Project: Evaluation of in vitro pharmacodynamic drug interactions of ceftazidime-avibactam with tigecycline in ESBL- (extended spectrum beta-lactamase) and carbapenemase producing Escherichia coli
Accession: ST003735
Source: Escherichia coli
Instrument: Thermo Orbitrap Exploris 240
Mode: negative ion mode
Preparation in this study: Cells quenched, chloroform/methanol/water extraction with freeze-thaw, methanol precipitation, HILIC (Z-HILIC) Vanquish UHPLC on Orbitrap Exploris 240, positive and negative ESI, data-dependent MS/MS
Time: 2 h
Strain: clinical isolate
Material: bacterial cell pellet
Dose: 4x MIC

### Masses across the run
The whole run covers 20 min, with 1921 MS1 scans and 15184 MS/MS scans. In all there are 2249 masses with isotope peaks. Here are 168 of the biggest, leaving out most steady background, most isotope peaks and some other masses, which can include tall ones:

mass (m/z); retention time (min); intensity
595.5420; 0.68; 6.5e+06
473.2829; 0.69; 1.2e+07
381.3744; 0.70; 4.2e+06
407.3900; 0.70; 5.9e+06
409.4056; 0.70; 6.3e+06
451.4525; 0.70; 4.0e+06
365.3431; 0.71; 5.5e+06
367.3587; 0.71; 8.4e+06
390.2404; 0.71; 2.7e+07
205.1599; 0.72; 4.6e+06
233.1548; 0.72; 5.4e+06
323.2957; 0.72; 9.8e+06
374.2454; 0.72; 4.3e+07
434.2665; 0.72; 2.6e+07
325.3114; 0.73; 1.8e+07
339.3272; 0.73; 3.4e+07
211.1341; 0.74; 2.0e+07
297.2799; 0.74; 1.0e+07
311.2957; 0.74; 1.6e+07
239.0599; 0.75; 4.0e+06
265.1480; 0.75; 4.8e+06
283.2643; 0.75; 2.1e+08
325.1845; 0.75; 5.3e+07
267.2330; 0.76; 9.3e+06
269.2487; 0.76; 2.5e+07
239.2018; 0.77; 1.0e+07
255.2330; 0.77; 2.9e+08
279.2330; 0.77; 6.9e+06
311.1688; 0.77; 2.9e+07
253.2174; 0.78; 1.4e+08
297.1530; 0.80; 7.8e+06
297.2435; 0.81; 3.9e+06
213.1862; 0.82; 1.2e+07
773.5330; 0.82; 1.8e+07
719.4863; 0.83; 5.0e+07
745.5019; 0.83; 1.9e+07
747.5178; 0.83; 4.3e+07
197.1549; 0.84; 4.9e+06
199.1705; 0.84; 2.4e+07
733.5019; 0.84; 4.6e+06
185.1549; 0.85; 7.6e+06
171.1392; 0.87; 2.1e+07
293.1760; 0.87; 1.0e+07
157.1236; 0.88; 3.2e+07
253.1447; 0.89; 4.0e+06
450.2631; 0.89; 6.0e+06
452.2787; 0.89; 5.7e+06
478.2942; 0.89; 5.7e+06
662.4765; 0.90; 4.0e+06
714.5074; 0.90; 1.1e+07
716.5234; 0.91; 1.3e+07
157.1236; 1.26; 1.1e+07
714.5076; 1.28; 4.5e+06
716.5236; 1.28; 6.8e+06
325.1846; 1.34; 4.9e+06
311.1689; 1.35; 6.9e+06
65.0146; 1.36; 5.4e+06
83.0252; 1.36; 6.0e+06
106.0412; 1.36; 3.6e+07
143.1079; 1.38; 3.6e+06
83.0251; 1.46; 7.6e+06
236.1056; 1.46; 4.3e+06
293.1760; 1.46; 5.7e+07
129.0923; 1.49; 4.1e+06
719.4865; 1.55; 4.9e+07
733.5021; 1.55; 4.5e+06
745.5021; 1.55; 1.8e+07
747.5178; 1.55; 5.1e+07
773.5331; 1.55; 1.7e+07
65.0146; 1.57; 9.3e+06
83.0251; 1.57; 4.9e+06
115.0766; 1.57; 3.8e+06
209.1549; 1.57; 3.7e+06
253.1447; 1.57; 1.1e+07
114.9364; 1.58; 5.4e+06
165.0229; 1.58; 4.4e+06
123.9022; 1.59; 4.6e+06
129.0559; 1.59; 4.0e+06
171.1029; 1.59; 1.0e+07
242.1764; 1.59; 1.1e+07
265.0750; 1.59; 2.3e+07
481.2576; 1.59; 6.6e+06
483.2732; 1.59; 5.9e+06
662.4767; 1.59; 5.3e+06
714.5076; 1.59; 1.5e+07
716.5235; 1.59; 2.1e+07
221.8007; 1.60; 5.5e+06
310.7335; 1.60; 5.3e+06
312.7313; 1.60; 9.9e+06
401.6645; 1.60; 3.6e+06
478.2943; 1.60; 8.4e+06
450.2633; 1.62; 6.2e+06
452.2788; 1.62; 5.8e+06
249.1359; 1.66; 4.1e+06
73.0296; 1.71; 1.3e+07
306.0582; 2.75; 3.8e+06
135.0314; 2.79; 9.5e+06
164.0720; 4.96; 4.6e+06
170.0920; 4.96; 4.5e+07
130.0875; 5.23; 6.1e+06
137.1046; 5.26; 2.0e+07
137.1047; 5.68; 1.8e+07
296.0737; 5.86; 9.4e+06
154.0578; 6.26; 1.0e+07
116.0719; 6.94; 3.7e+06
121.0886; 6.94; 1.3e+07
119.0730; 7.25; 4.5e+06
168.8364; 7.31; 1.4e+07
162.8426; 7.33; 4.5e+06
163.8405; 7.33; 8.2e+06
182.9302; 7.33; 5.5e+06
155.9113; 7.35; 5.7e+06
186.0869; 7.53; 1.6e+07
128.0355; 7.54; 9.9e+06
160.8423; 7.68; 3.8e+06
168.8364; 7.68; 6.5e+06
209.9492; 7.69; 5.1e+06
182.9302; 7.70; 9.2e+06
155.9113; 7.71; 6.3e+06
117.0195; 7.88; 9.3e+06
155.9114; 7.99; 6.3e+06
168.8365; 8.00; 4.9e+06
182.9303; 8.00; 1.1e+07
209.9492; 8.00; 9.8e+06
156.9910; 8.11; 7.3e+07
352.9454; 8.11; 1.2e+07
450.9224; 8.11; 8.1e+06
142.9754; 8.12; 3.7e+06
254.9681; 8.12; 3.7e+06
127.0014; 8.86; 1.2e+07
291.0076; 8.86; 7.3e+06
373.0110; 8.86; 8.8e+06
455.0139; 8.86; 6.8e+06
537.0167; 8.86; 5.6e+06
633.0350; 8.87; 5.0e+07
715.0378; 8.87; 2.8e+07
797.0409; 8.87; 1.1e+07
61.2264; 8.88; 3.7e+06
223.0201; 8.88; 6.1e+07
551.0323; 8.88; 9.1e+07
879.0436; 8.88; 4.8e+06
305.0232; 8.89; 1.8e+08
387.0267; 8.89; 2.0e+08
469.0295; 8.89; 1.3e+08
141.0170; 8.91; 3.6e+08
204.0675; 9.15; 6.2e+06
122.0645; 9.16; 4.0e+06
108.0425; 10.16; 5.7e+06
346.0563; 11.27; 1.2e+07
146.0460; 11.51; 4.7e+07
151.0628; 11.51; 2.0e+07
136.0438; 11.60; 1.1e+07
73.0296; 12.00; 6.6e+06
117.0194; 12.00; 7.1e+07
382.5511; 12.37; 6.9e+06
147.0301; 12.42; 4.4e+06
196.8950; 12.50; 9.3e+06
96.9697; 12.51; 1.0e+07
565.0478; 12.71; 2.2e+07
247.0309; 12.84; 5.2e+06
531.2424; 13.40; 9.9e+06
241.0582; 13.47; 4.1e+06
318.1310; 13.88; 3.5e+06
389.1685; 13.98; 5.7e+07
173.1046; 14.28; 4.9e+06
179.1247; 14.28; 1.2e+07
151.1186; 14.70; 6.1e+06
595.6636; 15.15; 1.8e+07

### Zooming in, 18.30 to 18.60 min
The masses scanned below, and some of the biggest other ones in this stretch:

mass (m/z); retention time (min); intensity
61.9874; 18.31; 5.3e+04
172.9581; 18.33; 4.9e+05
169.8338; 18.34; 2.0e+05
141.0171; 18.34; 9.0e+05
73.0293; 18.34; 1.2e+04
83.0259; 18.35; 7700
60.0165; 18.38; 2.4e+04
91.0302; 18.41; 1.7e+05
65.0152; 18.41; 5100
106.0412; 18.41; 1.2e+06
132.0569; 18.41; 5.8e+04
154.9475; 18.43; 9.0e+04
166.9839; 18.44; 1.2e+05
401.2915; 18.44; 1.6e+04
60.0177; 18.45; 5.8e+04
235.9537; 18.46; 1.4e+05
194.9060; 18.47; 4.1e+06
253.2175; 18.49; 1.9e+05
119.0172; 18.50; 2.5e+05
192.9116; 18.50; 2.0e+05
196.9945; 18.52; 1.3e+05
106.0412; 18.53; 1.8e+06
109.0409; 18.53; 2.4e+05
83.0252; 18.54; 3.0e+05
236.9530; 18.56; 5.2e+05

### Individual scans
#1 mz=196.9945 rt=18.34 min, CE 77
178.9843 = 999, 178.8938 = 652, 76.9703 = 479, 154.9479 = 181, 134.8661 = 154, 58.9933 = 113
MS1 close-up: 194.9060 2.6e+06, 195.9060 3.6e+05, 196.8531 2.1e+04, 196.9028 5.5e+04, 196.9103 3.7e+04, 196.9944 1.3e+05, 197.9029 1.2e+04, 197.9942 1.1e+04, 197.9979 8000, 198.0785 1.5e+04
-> Reads as inorganic or metal-containing ion. (p = 0.80)

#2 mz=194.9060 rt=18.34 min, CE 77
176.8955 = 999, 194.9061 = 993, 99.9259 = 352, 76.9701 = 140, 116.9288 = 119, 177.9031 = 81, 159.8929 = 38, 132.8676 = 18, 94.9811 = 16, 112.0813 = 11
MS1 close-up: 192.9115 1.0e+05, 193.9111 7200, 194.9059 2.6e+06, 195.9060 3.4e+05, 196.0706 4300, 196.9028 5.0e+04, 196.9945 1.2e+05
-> Reads as inorganic or metal-containing ion. (p = 0.80)

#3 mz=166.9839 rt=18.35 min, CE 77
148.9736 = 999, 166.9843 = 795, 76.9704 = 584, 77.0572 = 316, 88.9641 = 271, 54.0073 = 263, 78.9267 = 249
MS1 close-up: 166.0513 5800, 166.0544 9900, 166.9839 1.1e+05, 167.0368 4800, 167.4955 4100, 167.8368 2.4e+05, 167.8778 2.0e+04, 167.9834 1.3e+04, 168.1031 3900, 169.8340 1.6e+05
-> Reads as inorganic or metal-containing ion. (p = 0.65)

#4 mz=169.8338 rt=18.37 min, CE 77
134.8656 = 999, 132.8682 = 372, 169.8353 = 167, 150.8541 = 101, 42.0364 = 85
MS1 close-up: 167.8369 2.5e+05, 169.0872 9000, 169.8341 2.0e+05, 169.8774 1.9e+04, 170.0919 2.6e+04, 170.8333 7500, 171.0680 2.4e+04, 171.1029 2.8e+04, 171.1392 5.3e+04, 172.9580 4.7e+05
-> Reads as inorganic or metal-containing ion. (p = 0.65)

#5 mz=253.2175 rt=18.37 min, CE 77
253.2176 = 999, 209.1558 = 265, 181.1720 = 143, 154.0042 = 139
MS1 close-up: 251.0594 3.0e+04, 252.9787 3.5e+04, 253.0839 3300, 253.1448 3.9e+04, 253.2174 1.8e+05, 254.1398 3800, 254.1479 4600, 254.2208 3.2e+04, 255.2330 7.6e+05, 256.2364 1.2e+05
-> Likely formula C16H30O2 ([M-H]-, ion C16H29O2-).

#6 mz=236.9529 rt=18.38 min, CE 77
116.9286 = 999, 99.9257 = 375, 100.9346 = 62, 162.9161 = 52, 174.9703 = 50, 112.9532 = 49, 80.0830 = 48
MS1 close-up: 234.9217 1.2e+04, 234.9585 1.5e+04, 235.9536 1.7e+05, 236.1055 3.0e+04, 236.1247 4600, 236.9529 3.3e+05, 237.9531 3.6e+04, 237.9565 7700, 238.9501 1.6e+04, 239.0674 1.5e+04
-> Reads as inorganic or metal-containing ion. A better scan would help confirm this. (p = 0.78)

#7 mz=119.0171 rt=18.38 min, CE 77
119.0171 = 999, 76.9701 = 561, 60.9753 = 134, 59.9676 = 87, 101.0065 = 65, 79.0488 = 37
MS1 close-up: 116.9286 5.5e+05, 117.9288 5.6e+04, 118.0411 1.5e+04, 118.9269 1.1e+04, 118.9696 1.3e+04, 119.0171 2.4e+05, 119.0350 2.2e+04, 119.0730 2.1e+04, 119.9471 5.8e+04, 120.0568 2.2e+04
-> Tentative composition C4H7O2S-. (p = 0.51).
Peak formulas, by exact mass: 119.0171 precursor; 101.0065 C4H5OS- (H2O lost); 76.9701 CHO2S- (C3H6 lost); 60.9753 CHOS- (C3H6O lost)

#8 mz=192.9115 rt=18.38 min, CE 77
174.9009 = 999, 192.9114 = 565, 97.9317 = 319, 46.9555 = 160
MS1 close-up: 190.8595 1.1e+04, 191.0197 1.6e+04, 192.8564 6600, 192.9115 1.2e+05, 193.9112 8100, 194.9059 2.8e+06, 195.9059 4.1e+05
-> Reads as inorganic or metal-containing ion. (p = 0.80)

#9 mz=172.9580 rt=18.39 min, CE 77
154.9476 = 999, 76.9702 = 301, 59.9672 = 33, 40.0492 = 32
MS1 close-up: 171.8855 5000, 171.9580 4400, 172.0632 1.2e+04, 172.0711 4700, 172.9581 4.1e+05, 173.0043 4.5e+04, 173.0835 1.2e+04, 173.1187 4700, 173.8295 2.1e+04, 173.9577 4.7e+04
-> Tentative composition C2H5O5S2-. A better scan would help confirm this. (p = 0.81).
Peak formulas, by exact mass: 154.9476 C2H3O4S2- (H2O lost); 76.9702 CHO2S- (CH4O3S lost)

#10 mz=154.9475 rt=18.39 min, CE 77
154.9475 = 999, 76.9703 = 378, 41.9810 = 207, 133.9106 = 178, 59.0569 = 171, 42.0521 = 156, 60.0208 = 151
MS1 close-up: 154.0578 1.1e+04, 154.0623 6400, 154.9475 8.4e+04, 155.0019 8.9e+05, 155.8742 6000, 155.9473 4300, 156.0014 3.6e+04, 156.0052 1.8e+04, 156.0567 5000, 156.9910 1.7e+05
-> Tentative composition C2H3O4S2-. A better scan would help confirm this. The spectrum may be mixed.

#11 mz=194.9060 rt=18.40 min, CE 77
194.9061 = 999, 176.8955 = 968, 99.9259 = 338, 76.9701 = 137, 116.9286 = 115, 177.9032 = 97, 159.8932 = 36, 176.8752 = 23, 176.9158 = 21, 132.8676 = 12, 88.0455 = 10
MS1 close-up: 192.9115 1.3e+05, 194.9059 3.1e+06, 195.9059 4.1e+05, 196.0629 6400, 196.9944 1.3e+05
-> Reads as inorganic or metal-containing ion. (p = 0.80)

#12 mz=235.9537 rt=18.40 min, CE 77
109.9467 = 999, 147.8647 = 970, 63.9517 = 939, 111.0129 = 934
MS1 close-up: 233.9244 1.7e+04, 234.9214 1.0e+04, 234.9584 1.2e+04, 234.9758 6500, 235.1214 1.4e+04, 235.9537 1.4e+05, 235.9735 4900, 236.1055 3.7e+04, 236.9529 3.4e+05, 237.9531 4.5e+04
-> Reads as inorganic or metal-containing ion. (p = 0.65)

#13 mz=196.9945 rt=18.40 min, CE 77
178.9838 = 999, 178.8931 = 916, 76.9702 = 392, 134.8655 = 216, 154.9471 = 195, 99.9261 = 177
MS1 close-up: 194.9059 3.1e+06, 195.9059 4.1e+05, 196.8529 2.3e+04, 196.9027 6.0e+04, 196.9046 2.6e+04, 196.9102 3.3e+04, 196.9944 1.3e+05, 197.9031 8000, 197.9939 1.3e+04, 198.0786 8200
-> Reads as inorganic or metal-containing ion. (p = 0.80) The spectrum may be mixed.

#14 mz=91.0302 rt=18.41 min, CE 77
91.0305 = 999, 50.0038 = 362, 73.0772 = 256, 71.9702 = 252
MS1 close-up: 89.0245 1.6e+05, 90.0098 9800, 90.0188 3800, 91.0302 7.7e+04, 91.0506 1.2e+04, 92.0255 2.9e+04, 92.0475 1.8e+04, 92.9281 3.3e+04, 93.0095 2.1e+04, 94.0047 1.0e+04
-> Likely formula C5H4N2 ([M-H]-, ion C5H3N2-).

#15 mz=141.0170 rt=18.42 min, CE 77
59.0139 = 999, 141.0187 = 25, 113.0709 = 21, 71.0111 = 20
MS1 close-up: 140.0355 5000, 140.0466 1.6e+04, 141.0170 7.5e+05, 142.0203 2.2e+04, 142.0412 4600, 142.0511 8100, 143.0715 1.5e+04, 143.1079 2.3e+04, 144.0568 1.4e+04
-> Tentative composition C4H6NaO4-. This ion alone may not settle the call. (p = 0.67).
Peak formulas, by exact mass: 141.0187 precursor; 59.0139 C2H3O2- (C2H3NaO2 lost)

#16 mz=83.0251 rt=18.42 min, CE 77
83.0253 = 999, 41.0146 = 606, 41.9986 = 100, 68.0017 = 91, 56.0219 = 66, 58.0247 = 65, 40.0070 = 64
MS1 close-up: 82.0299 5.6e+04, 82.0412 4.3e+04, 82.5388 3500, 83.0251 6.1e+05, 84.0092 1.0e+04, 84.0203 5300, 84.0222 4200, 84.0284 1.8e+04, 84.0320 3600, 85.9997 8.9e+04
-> Likely formula C3H4N2O ([M-H]-, ion C3H3N2O-). (p = 0.96).
Peak formulas, by exact mass: 83.0253 precursor; 68.0017 C2N2O-•; 41.9986 CNO- (C2H3N lost)
Ranked candidates for C3H4N2O [M-H]-: N-cyanoacetamide, CC(=O)NC#N: 43%; none of these: 57%

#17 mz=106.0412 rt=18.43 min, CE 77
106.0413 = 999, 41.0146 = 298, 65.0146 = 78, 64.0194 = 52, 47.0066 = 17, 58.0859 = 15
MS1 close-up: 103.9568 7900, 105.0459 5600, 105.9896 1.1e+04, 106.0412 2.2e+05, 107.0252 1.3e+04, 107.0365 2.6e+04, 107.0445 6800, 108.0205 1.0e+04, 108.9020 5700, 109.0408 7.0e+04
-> Likely formula C5H5N3 ([M-H]-, ion C5H4N3-). (p = 0.90).
Peak formulas, by exact mass: 106.0413 precursor; 65.0146 C3HN2- (C2H3N lost); 64.0194 C4H2N- (CH2N2 lost)
Ranked candidates for C5H5N3 [M-H]-: 5-ethynyl-1H-imidazol-2-amine, C#Cc1cnc(N)[nH]1: 10%; CC(CC#N)=NC#N (in silico): 4%; none of these: 86%

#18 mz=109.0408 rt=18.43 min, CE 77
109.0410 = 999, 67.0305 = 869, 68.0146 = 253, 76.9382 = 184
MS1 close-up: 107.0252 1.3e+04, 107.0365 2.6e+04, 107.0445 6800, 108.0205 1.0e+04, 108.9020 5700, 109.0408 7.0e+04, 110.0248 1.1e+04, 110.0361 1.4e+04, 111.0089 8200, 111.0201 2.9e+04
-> Likely formula C5H6N2O ([M-H]-, ion C5H5N2O-). (p = 0.98).
Peak formulas, by exact mass: 109.0410 precursor; 68.0146 C3H2NO- (C2H3N lost); 67.0305 C3H3N2- (C2H2O lost)
Ranked candidates for C5H6N2O [M-H]-: 1-Acetylimidazole, CC(=O)n1ccnc1: 34%; 6-imino-3H-pyridin-4-one, N=C1CC(=O)CC=N1: 7%; none of these: 59%

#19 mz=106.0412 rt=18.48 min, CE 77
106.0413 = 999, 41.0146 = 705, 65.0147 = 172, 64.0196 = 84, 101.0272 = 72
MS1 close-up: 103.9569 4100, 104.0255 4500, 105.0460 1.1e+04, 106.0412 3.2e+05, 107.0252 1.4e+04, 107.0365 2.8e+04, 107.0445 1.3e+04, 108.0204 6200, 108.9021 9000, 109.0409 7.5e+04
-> Likely formula C5H5N3 ([M-H]-, ion C5H4N3-). (p = 0.90).
Peak formulas, by exact mass: 106.0413 precursor; 65.0147 C3HN2- (C2H3N lost); 64.0196 C4H2N- (CH2N2 lost)
Ranked candidates for C5H5N3 [M-H]-: 5-ethynyl-1H-imidazol-2-amine, C#Cc1cnc(N)[nH]1: 10%; CC(CC#N)=NC#N (in silico): 4%; none of these: 86%

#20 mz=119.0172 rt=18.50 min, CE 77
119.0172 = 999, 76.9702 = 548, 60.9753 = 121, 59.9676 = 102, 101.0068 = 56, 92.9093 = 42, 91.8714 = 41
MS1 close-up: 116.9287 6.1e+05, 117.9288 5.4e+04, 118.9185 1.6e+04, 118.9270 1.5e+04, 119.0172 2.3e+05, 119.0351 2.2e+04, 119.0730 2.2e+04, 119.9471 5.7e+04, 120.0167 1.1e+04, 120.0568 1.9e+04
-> Tentative composition C4H7O2S-. (p = 0.51).
Peak formulas, by exact mass: 119.0172 precursor; 101.0068 C4H5OS- (H2O lost); 76.9702 CHO2S- (C3H6 lost); 60.9753 CHOS- (C3H6O lost)

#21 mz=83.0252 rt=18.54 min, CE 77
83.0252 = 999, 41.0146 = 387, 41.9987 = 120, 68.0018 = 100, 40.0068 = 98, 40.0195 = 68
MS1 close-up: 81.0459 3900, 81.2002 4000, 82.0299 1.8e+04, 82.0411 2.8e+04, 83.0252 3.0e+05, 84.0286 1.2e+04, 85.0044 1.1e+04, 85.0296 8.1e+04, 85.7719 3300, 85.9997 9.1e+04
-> Likely formula C3H4N2O ([M-H]-, ion C3H3N2O-). (p = 0.98).
Peak formulas, by exact mass: 83.0252 precursor; 68.0018 C2N2O-•; 41.9987 CNO- (C2H3N lost); 40.0195 C2H2N- (HNCO lost)
Ranked candidates for C3H4N2O [M-H]-: N-cyanoacetamide, CC(=O)NC#N: 31%; none of these: 69%

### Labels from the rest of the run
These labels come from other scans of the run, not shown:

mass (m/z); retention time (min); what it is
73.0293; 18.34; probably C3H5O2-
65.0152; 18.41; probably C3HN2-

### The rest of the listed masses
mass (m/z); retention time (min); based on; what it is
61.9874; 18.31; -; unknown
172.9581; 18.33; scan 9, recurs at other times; tentatively C2H5O5S2- (perhaps background, or a peak's tail)
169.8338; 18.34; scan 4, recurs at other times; probably an inorganic or metal-containing ion (perhaps background, or a peak's tail)
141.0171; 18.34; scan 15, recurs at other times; tentatively C4H6NaO4- (perhaps background, or a peak's tail)
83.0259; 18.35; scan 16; probably C3H4N2O [M-H]-
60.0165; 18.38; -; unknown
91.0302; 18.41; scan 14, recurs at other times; probably C5H4N2 [M-H]- (perhaps background, or a peak's tail)
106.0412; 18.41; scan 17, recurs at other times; probably C5H5N3 [M-H]- (perhaps background, or a peak's tail)
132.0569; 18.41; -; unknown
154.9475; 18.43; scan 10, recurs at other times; tentatively C2H3O4S2- (the spectrum may be mixed) (perhaps background, or a peak's tail)
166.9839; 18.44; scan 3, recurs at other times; probably an inorganic or metal-containing ion (perhaps background, or a peak's tail)
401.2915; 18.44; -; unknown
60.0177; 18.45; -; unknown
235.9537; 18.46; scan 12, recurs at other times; probably an inorganic or metal-containing ion (perhaps background, or a peak's tail)
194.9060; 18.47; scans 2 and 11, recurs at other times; probably an inorganic or metal-containing ion (perhaps background, or a peak's tail)
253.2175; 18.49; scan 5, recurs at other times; probably C16H30O2 [M-H]- (perhaps background, or a peak's tail)
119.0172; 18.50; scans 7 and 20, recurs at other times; tentatively C4H7O2S- (perhaps background, or a peak's tail)
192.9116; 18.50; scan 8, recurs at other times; probably an inorganic or metal-containing ion (perhaps background, or a peak's tail)
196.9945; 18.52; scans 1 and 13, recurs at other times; probably an inorganic or metal-containing ion (perhaps background, or a peak's tail)
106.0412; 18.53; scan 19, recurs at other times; probably C5H5N3 [M-H]- (perhaps background, or a peak's tail)
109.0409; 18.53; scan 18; probably C5H6N2O [M-H]-
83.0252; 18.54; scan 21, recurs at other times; probably C3H4N2O [M-H]- (perhaps background, or a peak's tail)
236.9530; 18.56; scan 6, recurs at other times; probably an inorganic or metal-containing ion (perhaps background, or a peak's tail)